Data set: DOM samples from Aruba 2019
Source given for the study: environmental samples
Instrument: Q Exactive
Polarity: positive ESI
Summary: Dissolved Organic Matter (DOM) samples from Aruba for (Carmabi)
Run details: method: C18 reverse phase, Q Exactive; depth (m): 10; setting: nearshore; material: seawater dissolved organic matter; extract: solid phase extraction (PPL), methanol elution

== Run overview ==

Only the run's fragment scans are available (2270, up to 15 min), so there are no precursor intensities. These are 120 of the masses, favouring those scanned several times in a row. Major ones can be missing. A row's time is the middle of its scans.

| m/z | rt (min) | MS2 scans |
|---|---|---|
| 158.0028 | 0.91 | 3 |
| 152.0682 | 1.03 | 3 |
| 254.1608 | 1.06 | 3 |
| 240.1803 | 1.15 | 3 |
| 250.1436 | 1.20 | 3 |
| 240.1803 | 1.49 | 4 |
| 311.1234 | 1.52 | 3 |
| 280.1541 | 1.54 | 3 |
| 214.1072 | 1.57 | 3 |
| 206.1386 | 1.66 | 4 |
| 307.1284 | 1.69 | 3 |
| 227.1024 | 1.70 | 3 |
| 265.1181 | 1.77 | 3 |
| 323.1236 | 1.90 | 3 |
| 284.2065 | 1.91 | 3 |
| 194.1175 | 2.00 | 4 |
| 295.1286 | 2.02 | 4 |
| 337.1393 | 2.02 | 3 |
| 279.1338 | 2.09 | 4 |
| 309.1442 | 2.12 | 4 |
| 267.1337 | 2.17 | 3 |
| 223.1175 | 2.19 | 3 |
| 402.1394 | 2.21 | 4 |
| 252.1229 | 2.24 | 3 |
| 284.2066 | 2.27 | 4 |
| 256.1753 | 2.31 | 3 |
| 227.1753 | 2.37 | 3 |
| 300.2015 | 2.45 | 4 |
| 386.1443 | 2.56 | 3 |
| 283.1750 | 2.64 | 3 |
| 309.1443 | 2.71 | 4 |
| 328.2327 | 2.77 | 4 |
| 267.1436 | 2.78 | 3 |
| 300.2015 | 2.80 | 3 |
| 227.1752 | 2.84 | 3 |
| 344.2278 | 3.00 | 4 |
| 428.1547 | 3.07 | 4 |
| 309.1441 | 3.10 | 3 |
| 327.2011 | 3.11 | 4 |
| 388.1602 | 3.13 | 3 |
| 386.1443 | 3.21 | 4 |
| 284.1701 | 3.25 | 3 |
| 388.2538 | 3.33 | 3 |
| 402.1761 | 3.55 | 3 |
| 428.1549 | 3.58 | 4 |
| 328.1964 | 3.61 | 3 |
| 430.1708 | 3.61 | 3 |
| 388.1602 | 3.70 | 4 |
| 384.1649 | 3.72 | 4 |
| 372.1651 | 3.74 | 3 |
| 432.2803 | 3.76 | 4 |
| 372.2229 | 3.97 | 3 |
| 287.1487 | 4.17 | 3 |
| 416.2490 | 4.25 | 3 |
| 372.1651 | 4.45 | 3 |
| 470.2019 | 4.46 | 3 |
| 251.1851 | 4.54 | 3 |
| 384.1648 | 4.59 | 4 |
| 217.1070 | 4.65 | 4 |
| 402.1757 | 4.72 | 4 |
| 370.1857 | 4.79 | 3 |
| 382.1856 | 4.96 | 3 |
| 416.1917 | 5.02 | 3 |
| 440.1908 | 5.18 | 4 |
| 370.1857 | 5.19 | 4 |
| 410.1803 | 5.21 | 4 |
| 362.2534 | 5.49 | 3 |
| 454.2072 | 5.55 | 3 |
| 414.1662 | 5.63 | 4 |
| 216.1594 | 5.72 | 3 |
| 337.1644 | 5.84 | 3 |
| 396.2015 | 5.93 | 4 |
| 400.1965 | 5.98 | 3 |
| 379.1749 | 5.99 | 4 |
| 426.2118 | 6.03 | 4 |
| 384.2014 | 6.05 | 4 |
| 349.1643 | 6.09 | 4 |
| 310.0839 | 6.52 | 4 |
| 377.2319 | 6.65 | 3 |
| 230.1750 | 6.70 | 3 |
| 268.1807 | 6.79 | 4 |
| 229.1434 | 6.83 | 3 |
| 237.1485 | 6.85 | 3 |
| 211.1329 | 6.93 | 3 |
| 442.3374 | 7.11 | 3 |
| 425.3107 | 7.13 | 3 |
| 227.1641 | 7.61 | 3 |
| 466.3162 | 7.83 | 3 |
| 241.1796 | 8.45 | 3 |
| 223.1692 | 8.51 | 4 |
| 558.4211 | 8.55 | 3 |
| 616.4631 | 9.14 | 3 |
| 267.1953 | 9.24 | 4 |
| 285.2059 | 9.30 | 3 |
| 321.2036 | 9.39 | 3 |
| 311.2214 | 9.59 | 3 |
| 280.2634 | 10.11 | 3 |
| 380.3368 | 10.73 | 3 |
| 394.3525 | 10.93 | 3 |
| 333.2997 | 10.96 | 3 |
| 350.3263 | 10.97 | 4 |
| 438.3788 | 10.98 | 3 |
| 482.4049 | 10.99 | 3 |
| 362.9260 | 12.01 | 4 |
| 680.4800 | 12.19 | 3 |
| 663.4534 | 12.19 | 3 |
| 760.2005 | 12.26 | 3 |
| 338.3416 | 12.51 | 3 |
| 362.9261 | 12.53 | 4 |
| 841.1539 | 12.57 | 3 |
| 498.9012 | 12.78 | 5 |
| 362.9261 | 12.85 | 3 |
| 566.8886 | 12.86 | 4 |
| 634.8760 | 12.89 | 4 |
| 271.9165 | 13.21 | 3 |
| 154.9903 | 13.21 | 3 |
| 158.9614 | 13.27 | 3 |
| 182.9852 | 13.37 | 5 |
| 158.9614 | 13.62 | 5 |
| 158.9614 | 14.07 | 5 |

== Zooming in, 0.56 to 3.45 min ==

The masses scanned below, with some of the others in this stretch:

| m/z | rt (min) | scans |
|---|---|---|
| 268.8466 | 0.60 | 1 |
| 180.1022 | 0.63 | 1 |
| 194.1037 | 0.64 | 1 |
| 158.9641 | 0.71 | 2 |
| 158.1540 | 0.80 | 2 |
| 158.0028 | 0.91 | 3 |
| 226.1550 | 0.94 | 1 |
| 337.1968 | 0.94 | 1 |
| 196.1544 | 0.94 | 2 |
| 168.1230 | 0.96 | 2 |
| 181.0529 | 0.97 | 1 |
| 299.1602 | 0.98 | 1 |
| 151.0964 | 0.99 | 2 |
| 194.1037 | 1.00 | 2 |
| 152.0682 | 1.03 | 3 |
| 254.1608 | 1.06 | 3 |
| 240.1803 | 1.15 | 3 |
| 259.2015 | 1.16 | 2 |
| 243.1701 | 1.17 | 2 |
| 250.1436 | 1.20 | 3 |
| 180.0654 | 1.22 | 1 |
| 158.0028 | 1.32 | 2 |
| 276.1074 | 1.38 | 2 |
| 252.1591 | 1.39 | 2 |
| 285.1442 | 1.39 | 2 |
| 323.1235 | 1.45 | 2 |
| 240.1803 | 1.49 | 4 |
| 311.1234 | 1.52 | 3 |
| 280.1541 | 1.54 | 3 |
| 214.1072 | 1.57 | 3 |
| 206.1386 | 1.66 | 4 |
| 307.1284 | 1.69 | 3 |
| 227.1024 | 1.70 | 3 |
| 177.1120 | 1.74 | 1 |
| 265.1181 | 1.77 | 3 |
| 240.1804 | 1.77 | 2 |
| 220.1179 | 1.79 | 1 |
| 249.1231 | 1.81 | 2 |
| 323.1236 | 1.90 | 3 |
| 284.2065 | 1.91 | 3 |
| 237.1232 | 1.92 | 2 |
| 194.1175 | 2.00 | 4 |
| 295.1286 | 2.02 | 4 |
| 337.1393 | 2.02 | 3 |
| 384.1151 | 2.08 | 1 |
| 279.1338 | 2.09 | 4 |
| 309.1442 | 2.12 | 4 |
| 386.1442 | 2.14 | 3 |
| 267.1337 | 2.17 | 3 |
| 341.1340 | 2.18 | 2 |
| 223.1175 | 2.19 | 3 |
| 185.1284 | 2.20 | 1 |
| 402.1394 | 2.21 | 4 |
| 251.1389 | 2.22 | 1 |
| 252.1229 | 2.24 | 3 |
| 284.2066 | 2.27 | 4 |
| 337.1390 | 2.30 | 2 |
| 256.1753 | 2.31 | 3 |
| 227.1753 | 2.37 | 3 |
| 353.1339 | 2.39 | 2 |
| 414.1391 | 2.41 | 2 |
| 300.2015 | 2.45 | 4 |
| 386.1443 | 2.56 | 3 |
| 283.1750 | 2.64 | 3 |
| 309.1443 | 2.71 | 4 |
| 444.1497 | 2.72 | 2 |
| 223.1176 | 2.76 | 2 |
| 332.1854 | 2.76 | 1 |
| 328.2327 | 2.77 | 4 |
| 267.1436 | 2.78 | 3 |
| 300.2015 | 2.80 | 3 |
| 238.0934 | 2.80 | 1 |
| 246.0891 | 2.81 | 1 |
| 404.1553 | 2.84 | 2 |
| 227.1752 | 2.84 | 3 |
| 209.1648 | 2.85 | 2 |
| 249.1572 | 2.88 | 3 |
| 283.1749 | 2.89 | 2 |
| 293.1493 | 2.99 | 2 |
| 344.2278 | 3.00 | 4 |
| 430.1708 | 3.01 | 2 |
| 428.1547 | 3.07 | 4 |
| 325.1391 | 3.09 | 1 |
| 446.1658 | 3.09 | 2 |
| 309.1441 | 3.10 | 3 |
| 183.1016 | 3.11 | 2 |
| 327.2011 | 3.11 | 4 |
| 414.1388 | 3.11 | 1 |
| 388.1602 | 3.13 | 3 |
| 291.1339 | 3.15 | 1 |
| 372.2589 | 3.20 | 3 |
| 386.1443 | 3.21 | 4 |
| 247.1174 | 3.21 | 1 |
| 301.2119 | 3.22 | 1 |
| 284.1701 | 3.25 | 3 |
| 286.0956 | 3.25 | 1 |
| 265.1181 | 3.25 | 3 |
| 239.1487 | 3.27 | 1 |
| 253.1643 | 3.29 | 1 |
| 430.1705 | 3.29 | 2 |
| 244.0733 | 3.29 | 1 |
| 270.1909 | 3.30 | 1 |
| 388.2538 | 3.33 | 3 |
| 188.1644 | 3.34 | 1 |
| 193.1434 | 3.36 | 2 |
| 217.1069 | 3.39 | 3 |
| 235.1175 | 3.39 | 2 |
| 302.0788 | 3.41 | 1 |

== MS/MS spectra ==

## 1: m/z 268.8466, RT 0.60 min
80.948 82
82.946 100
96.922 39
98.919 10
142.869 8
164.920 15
Likely inorganic or metal-containing ion.

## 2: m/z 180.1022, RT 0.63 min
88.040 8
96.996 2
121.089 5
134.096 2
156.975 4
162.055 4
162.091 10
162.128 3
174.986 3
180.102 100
Ion formula C10H14NO2+; adduct and structure open.

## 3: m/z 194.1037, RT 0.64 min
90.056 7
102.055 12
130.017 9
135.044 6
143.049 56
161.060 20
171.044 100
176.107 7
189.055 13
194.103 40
Tentative composition C7H16NO5+. Some main peaks are unassigned, so the spectrum may be mixed.

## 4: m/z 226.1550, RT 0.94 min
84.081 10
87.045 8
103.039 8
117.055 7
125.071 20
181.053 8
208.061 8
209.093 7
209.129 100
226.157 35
Ion formula C11H20N3O2+; adduct and structure open.

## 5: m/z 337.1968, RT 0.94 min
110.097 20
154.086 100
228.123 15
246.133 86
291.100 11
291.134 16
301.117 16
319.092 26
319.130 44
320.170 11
Precursor loses C3H9NO2 to 246.133. Low-mass fragments fit 110.097 C7H12N+.

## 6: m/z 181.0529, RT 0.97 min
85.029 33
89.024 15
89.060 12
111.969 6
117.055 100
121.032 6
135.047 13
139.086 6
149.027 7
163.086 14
Likely formula C6H12O4S ([M+H]+, ion C6H13O4S+).

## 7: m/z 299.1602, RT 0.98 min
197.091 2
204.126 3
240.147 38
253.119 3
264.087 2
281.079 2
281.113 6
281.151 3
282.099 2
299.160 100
Likely formula C14H22N2O5 ([M+H]+, ion C14H23N2O5+).

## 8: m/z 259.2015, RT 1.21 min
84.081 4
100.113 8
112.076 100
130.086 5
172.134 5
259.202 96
Ion formula C13H27N2O3+; adduct and structure open.

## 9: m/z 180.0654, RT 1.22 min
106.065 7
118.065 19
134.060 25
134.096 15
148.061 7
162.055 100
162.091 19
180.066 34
Likely formula C9H9NO3 ([M+H]+, ion C9H10NO3+).

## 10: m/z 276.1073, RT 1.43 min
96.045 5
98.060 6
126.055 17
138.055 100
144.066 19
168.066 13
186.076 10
Precursor loses C5H8O4 to 144.066. [M+H-H2O]+ of C11H19NO8, probably N-Acetylmuramic Acid, CC(=O)NC1C(O)OC(CO)C(O)C1OC(C)C(=O)O.
Ranked candidates:
  N-Acetylmuramic Acid, CC(=O)NC1C(O)OC(CO)C(O)C1OC(C)C(=O)O as [M+H-H2O]+, p=77%
  CC(O)=NC1C2OCC(O2)C(O)C1OC(C)C(=O)O as [M+H]+, p=13%
  something else, p=10%

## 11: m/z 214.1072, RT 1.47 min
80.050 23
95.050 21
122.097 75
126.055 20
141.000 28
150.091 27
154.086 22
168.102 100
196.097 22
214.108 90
[M+H]+ of C10H15NO4. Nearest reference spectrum kainic acid, O=C(O)CC1C(C(=C)C)CNC1C(=O)O; the fit is partial, so an isomer is as likely.

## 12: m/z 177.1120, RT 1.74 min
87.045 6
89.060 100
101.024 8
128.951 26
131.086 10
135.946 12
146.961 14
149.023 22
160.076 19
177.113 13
Ion formula C8H17O4+; adduct and structure open.

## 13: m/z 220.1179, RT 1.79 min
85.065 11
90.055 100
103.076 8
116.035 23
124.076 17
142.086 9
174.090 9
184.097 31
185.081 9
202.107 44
Ion formula C9H18NO5+; adduct and structure open.

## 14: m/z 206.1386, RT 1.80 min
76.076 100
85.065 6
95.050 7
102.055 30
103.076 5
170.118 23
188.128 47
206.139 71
Dexpanthenol, C9H19NO4, [M+H]+, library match (level 2). SMILES CC(C)(CO)C(O)C(=O)NCCCO

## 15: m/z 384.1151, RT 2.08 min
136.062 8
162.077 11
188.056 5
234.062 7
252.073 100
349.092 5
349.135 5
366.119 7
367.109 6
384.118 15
Precursor loses C5H8O4 to 252.073. [M+H]+ of C14H17N5O8; best candidate, uncertain: S-N6-succinyladenosine, O=C(O)CC(Nc1ncnc2c1ncn2C1OC(CO)C(O)C1O)C(=O)O.
Ranked candidates for C14H17N5O8 [M+H]+:
  S-N6-succinyladenosine, O=C(O)CC(Nc1ncnc2c1ncn2C1OC(CO)C(O)C1O)C(=O)O, p=52%
  something else, p=48%

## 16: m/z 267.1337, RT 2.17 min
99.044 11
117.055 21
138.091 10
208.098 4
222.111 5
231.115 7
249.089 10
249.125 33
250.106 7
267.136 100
Precursor loses H2O to 249.125, C5H7NO3 to 138.091. Tentative composition C13H19N2O4+.

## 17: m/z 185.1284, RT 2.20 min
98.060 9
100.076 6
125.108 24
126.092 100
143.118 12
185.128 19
Ion formula C9H17N2O2+; adduct and structure open.

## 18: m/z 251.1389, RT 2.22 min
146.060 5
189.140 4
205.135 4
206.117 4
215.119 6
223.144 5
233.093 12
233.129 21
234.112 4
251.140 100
Ion formula C13H19N2O3+; adduct and structure open.

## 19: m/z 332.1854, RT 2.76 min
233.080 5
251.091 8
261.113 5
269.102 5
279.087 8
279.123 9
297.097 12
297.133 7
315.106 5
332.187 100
No annotation.

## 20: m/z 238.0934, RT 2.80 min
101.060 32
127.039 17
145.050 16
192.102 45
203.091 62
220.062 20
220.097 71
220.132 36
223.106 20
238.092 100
Low-mass fragments fit 145.050 C6H9O4+, 101.060 C5H9O2+.

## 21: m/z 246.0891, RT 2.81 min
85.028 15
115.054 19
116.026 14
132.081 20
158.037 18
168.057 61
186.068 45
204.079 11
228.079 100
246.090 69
Precursor loses H2O to 228.079, C2H2O to 204.079, C2H4O2 to 186.068. Likely formula C11H16ClNO3 ([M+H]+, ion C11H17ClNO3+).

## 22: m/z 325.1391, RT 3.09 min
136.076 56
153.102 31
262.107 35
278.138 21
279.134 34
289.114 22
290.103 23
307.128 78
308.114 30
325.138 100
Precursor loses NH3 to 308.114, H2O + NH3 to 290.103, CH2O2 to 279.134. Ion formula C15H21N2O6+; adduct and structure open.

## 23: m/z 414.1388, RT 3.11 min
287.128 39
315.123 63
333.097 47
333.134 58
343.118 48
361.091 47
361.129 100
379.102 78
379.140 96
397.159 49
Precursor loses H2O + NH3 to 379.102. Likely formula C18H20O10 ([M+NH4]+, ion C18H24NO10+).

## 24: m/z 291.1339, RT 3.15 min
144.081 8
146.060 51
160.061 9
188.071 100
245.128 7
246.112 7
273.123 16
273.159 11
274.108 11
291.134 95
Ion formula C15H19N2O4+; adduct and structure open.

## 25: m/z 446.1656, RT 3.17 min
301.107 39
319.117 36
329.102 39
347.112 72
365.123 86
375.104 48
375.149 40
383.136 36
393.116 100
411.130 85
Precursor loses H2O + NH3 to 411.130. Likely formula C19H24O11 ([M+NH4]+, ion C19H28NO11+).

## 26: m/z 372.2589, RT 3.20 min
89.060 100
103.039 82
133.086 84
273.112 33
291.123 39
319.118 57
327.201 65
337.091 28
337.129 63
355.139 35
Precursor loses C2H7N to 327.201. Likely formula C16H34O8 ([M+NH4]+, ion C16H38NO8+). Some main peaks are unassigned, so the spectrum may be mixed.

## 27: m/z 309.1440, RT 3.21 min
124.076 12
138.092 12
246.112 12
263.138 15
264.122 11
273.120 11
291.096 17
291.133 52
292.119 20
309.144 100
Precursor loses NH3 to 292.119, H2O to 291.133, CH3NO to 264.122. Ion formula C15H21N2O5+; adduct and structure open.

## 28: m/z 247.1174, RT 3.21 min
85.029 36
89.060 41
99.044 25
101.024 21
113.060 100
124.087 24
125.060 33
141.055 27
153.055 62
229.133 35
Low-mass fragments fit 141.055 C7H9O3+, 125.060 C7H9O2+, 113.060 C6H9O2+, 89.060 C4H9O2+, 85.029 C4H5O2+.

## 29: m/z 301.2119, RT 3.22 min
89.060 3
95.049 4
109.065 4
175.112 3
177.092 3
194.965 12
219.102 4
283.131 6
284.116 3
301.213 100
Low-mass fragments fit 109.065 C7H9O+, 95.049 C6H7O+, 89.060 C4H9O2+.

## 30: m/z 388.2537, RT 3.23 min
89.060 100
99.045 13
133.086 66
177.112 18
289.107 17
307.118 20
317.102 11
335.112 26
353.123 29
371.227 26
Precursor loses NH3 to 371.227. [M+NH4]+ of C16H34O9; best candidate, uncertain: Octaethylene glycol, OCCOCCOCCOCCOCCOCCOCCOCCO.
Ranked candidates for C16H34O9 [M+NH4]+:
  Octaethylene glycol, OCCOCCOCCOCCOCCOCCOCCOCCO, p=60%
  something else, p=40%

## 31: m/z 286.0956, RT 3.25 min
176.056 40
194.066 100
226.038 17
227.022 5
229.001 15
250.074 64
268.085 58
Precursor loses H2O to 268.085, 2 H2O to 250.074. Ranked ion formulas (unconfirmed): C9H20NO7S+, score 0.88. The first would be C9H19NO7S as [M+H]+.

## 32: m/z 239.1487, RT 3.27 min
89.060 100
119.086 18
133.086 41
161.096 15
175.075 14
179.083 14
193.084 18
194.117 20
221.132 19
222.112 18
Low-mass fragments fit 133.086 C6H13O3+, 119.086 C9H11+, 89.060 C4H9O2+. Ranked ion formulas (unconfirmed): C10H23O6+, score 0.57. The first would be C10H22O6 as [M+H]+.

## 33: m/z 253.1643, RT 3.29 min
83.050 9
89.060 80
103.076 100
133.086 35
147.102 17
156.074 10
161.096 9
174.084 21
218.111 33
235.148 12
Likely formula C11H24O6 ([M+H]+, ion C11H25O6+). Class: Organooxygen compounds.
Ranked candidates for C11H24O6 [M+H]+:
  2,5,8,11,14-Pentaoxahexadecan-16-ol, COCCOCCOCCOCCOCCO, p=16%
  something else, p=84%

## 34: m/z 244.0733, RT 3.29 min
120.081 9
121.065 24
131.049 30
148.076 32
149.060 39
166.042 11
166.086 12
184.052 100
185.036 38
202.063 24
Ion formula C11H15ClNO3+; adduct and structure open.

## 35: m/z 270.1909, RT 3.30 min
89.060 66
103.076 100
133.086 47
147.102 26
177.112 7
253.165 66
Comes out with scan 33, and the two masses fit one molecule, C11H24O6, as [M+H]+ there and [M+NH4]+ here. 2,5,8,11,14-Pentaoxahexadecan-16-ol, COCCOCCOCCOCCOCCO; C11H24O6, [M+NH4]+. No standard was run.
Ranked candidates for C11H24O6 [M+NH4]+:
  2,5,8,11,14-Pentaoxahexadecan-16-ol, COCCOCCOCCOCCOCCO, p=95%
  something else, p=5%

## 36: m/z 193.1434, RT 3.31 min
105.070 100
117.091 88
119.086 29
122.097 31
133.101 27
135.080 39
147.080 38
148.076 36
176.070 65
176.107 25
Low-mass fragments fit 122.097 C8H12N+, 117.091 C6H13O2+.

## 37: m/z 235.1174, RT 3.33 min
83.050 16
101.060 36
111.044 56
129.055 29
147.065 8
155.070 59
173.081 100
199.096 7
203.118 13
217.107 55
Precursor loses H2O to 217.107. [M+H]+ of C10H18O6; best candidate, uncertain: 6-[2-(2-hydroxyethoxy)ethoxy]-6-oxohexanoic acid, O=C(O)CCCCC(=O)OCCOCCO.
Ranked candidates for C10H18O6 [M+H]+:
  6-[2-(2-hydroxyethoxy)ethoxy]-6-oxohexanoic acid, O=C(O)CCCCC(=O)OCCOCCO, p=53%
  bis(2-hydroxyethyl) hexanedioate, O=C(CCCCC(=O)OCCO)OCCO, p=18%
  something else, p=29%

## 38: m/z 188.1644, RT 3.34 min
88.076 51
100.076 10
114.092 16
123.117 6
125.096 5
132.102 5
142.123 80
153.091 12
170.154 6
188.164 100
Likely formula C10H21NO2 ([M+H]+, ion C10H22NO2+).

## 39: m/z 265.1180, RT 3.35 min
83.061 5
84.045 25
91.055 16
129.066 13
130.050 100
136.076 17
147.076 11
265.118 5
[M+H]+, C13H16N2O4, N=C(O)CCC(N=C(O)Cc1ccccc1)C(=O)O, Phenylacetylglutamine [level 2]

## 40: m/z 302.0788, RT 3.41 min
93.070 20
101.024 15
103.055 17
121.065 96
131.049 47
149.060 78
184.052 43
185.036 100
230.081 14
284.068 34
Precursor loses H2O to 284.068. Likely formula C13H16ClNO5 ([M+H]+, ion C13H17ClNO5+).
Ranked candidates for C13H16ClNO5 [M+H]+:
  CNC(=O)OC1OC=C(C(=O)OC)C2CC=C(CCl)C12, p=44%
  something else, p=56%

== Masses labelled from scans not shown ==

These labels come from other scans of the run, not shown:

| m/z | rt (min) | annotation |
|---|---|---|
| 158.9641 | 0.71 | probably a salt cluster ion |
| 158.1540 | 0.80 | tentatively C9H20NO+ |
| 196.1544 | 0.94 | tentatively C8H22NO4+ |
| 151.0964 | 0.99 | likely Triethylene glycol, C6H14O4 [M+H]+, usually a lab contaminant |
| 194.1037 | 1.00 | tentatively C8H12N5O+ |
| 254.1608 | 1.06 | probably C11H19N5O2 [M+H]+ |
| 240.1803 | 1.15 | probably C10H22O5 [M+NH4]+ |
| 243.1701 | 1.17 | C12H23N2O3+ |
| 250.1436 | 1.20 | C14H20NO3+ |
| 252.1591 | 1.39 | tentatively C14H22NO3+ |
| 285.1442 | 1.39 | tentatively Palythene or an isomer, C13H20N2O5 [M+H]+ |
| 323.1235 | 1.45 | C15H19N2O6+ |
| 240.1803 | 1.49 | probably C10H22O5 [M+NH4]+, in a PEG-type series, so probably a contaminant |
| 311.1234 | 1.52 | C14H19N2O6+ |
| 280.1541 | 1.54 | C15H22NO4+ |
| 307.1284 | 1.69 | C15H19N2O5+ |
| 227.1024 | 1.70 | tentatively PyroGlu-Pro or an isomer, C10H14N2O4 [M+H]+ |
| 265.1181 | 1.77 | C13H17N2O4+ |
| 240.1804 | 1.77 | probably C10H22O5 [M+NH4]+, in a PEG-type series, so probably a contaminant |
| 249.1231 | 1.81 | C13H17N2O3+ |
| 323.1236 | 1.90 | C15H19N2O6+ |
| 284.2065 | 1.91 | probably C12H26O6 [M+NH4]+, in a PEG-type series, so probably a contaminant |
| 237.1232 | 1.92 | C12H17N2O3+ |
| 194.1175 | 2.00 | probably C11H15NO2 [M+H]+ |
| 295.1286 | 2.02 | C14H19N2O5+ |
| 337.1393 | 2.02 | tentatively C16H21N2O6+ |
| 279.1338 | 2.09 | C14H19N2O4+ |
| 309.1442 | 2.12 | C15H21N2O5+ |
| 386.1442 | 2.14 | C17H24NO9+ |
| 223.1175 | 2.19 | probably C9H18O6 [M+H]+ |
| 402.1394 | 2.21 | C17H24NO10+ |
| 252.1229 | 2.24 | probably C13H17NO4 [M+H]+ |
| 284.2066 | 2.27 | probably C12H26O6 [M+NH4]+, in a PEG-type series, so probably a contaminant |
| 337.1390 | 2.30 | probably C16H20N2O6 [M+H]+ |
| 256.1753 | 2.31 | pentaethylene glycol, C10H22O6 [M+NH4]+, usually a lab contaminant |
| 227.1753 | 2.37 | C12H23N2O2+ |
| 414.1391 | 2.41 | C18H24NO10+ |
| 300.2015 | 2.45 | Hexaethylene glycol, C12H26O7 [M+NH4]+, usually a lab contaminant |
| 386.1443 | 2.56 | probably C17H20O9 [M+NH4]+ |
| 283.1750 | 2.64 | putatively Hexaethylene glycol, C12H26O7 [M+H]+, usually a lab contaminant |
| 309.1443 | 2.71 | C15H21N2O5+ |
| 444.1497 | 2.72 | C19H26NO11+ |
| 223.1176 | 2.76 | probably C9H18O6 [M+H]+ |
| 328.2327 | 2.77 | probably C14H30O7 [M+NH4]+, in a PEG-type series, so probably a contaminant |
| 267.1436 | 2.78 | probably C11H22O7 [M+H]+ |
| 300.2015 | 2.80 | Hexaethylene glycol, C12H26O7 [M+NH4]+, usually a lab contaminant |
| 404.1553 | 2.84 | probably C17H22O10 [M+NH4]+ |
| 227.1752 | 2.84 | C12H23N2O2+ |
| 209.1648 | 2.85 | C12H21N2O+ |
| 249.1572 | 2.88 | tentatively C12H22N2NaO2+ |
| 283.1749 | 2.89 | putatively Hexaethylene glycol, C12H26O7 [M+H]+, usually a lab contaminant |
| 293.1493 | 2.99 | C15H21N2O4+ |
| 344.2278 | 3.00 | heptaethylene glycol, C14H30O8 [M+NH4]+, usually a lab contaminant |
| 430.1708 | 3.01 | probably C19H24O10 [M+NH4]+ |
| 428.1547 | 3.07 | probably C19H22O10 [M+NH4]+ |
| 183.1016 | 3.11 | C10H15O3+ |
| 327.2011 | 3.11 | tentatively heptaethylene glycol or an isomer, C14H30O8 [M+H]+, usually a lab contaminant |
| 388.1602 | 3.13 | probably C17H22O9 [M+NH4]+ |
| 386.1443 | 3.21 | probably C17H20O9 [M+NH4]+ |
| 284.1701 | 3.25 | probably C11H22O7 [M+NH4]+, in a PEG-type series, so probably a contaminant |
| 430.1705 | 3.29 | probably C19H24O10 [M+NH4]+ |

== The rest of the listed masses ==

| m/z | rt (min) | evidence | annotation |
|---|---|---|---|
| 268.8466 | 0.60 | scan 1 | probably an inorganic or metal-containing ion |
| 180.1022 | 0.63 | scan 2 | C10H14NO2+ |
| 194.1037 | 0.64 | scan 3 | tentatively C7H16NO5+ (the spectrum may be mixed) |
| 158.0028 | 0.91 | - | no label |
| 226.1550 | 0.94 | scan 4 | C11H20N3O2+ |
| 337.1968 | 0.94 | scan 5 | no label |
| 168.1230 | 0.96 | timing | probably [M+NH4]+ of the molecule that gives 151.0964 (likely Triethylene glycol), usually a lab contaminant |
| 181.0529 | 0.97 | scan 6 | probably C6H12O4S [M+H]+ |
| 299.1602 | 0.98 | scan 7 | probably C14H22N2O5 [M+H]+ |
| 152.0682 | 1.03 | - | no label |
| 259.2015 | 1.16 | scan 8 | C13H27N2O3+ |
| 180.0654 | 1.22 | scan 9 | probably C9H9NO3 [M+H]+ |
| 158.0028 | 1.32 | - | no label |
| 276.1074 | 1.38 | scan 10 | likely N-Acetylmuramic Acid, C11H19NO8 [M+H-H2O]+ |
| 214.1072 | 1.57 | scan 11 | tentatively kainic acid or an isomer, C10H15NO4 [M+H]+ |
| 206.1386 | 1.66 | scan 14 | putatively Dexpanthenol, C9H19NO4 [M+H]+ |
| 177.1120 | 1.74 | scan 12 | C8H17O4+ |
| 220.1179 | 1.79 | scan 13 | C9H18NO5+ |
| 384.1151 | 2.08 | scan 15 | tentatively S-N6-succinyladenosine, C14H17N5O8 [M+H]+ |
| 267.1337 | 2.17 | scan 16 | tentatively C13H19N2O4+ |
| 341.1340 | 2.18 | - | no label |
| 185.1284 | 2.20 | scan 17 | C9H17N2O2+ |
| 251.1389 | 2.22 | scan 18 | C13H19N2O3+ |
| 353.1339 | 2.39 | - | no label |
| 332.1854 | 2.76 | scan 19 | no label |
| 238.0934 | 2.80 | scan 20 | no label |
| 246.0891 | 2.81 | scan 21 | probably C11H16ClNO3 [M+H]+ |
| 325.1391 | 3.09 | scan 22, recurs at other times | C15H21N2O6+ (perhaps background, or a peak's tail) |
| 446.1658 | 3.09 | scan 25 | probably C19H24O11 [M+NH4]+ |
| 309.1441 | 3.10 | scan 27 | C15H21N2O5+ |
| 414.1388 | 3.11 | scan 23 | probably C18H20O10 [M+NH4]+ |
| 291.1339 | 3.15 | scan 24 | C15H19N2O4+ |
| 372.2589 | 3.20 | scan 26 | probably C16H34O8 [M+NH4]+ (the spectrum may be mixed), in a PEG-type series, so probably a contaminant |
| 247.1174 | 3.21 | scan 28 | no label |
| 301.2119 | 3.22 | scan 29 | no label |
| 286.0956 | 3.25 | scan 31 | no label |
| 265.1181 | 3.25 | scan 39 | putatively Phenylacetylglutamine, C13H16N2O4 [M+H]+ |
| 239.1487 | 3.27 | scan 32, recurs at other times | no label (perhaps background, or a peak's tail) |
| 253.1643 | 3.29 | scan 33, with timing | probably [M+H]+ of the molecule that gives 270.1909 (2,5,8,11,14-Pentaoxahexadecan-16-ol), usually a lab contaminant |
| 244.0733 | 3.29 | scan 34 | C11H15ClNO3+ |
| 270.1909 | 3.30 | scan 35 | 2,5,8,11,14-Pentaoxahexadecan-16-ol, C11H24O6 [M+NH4]+, usually a lab contaminant |
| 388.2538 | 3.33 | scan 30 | tentatively Octaethylene glycol, C16H34O9 [M+NH4]+, usually a lab contaminant |
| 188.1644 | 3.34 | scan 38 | probably C10H21NO2 [M+H]+ |
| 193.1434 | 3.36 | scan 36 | no label |
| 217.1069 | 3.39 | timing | probably [M+H-H2O]+ of the molecule that gives 235.1175 (C10H18O6), usually a lab contaminant |
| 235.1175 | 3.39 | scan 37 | tentatively 6-[2-(2-hydroxyethoxy)ethoxy]-6-oxohexanoic acid, C10H18O6 [M+H]+, usually a lab contaminant |
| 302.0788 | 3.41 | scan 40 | probably C13H16ClNO5 [M+H]+ |

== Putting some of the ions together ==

- At 0.99 min, 2 masses probably come from one molecule, likely Triethylene glycol (C6H14O4), usually a lab contaminant: 151.0964 [M+H]+ and 168.1230 [M+NH4]+.
- At 3.30 min, 2 masses probably come from one molecule, 2,5,8,11,14-Pentaoxahexadecan-16-ol (C11H24O6), usually a lab contaminant: 270.1909 [M+NH4]+ and 253.1643 [M+H]+.
- At 3.39 min, 2 masses probably come from one molecule, tentatively 6-[2-(2-hydroxyethoxy)ethoxy]-6-oxohexanoic acid (C10H18O6), usually a lab contaminant: 235.1175 [M+H]+ and 217.1069 [M+H-H2O]+.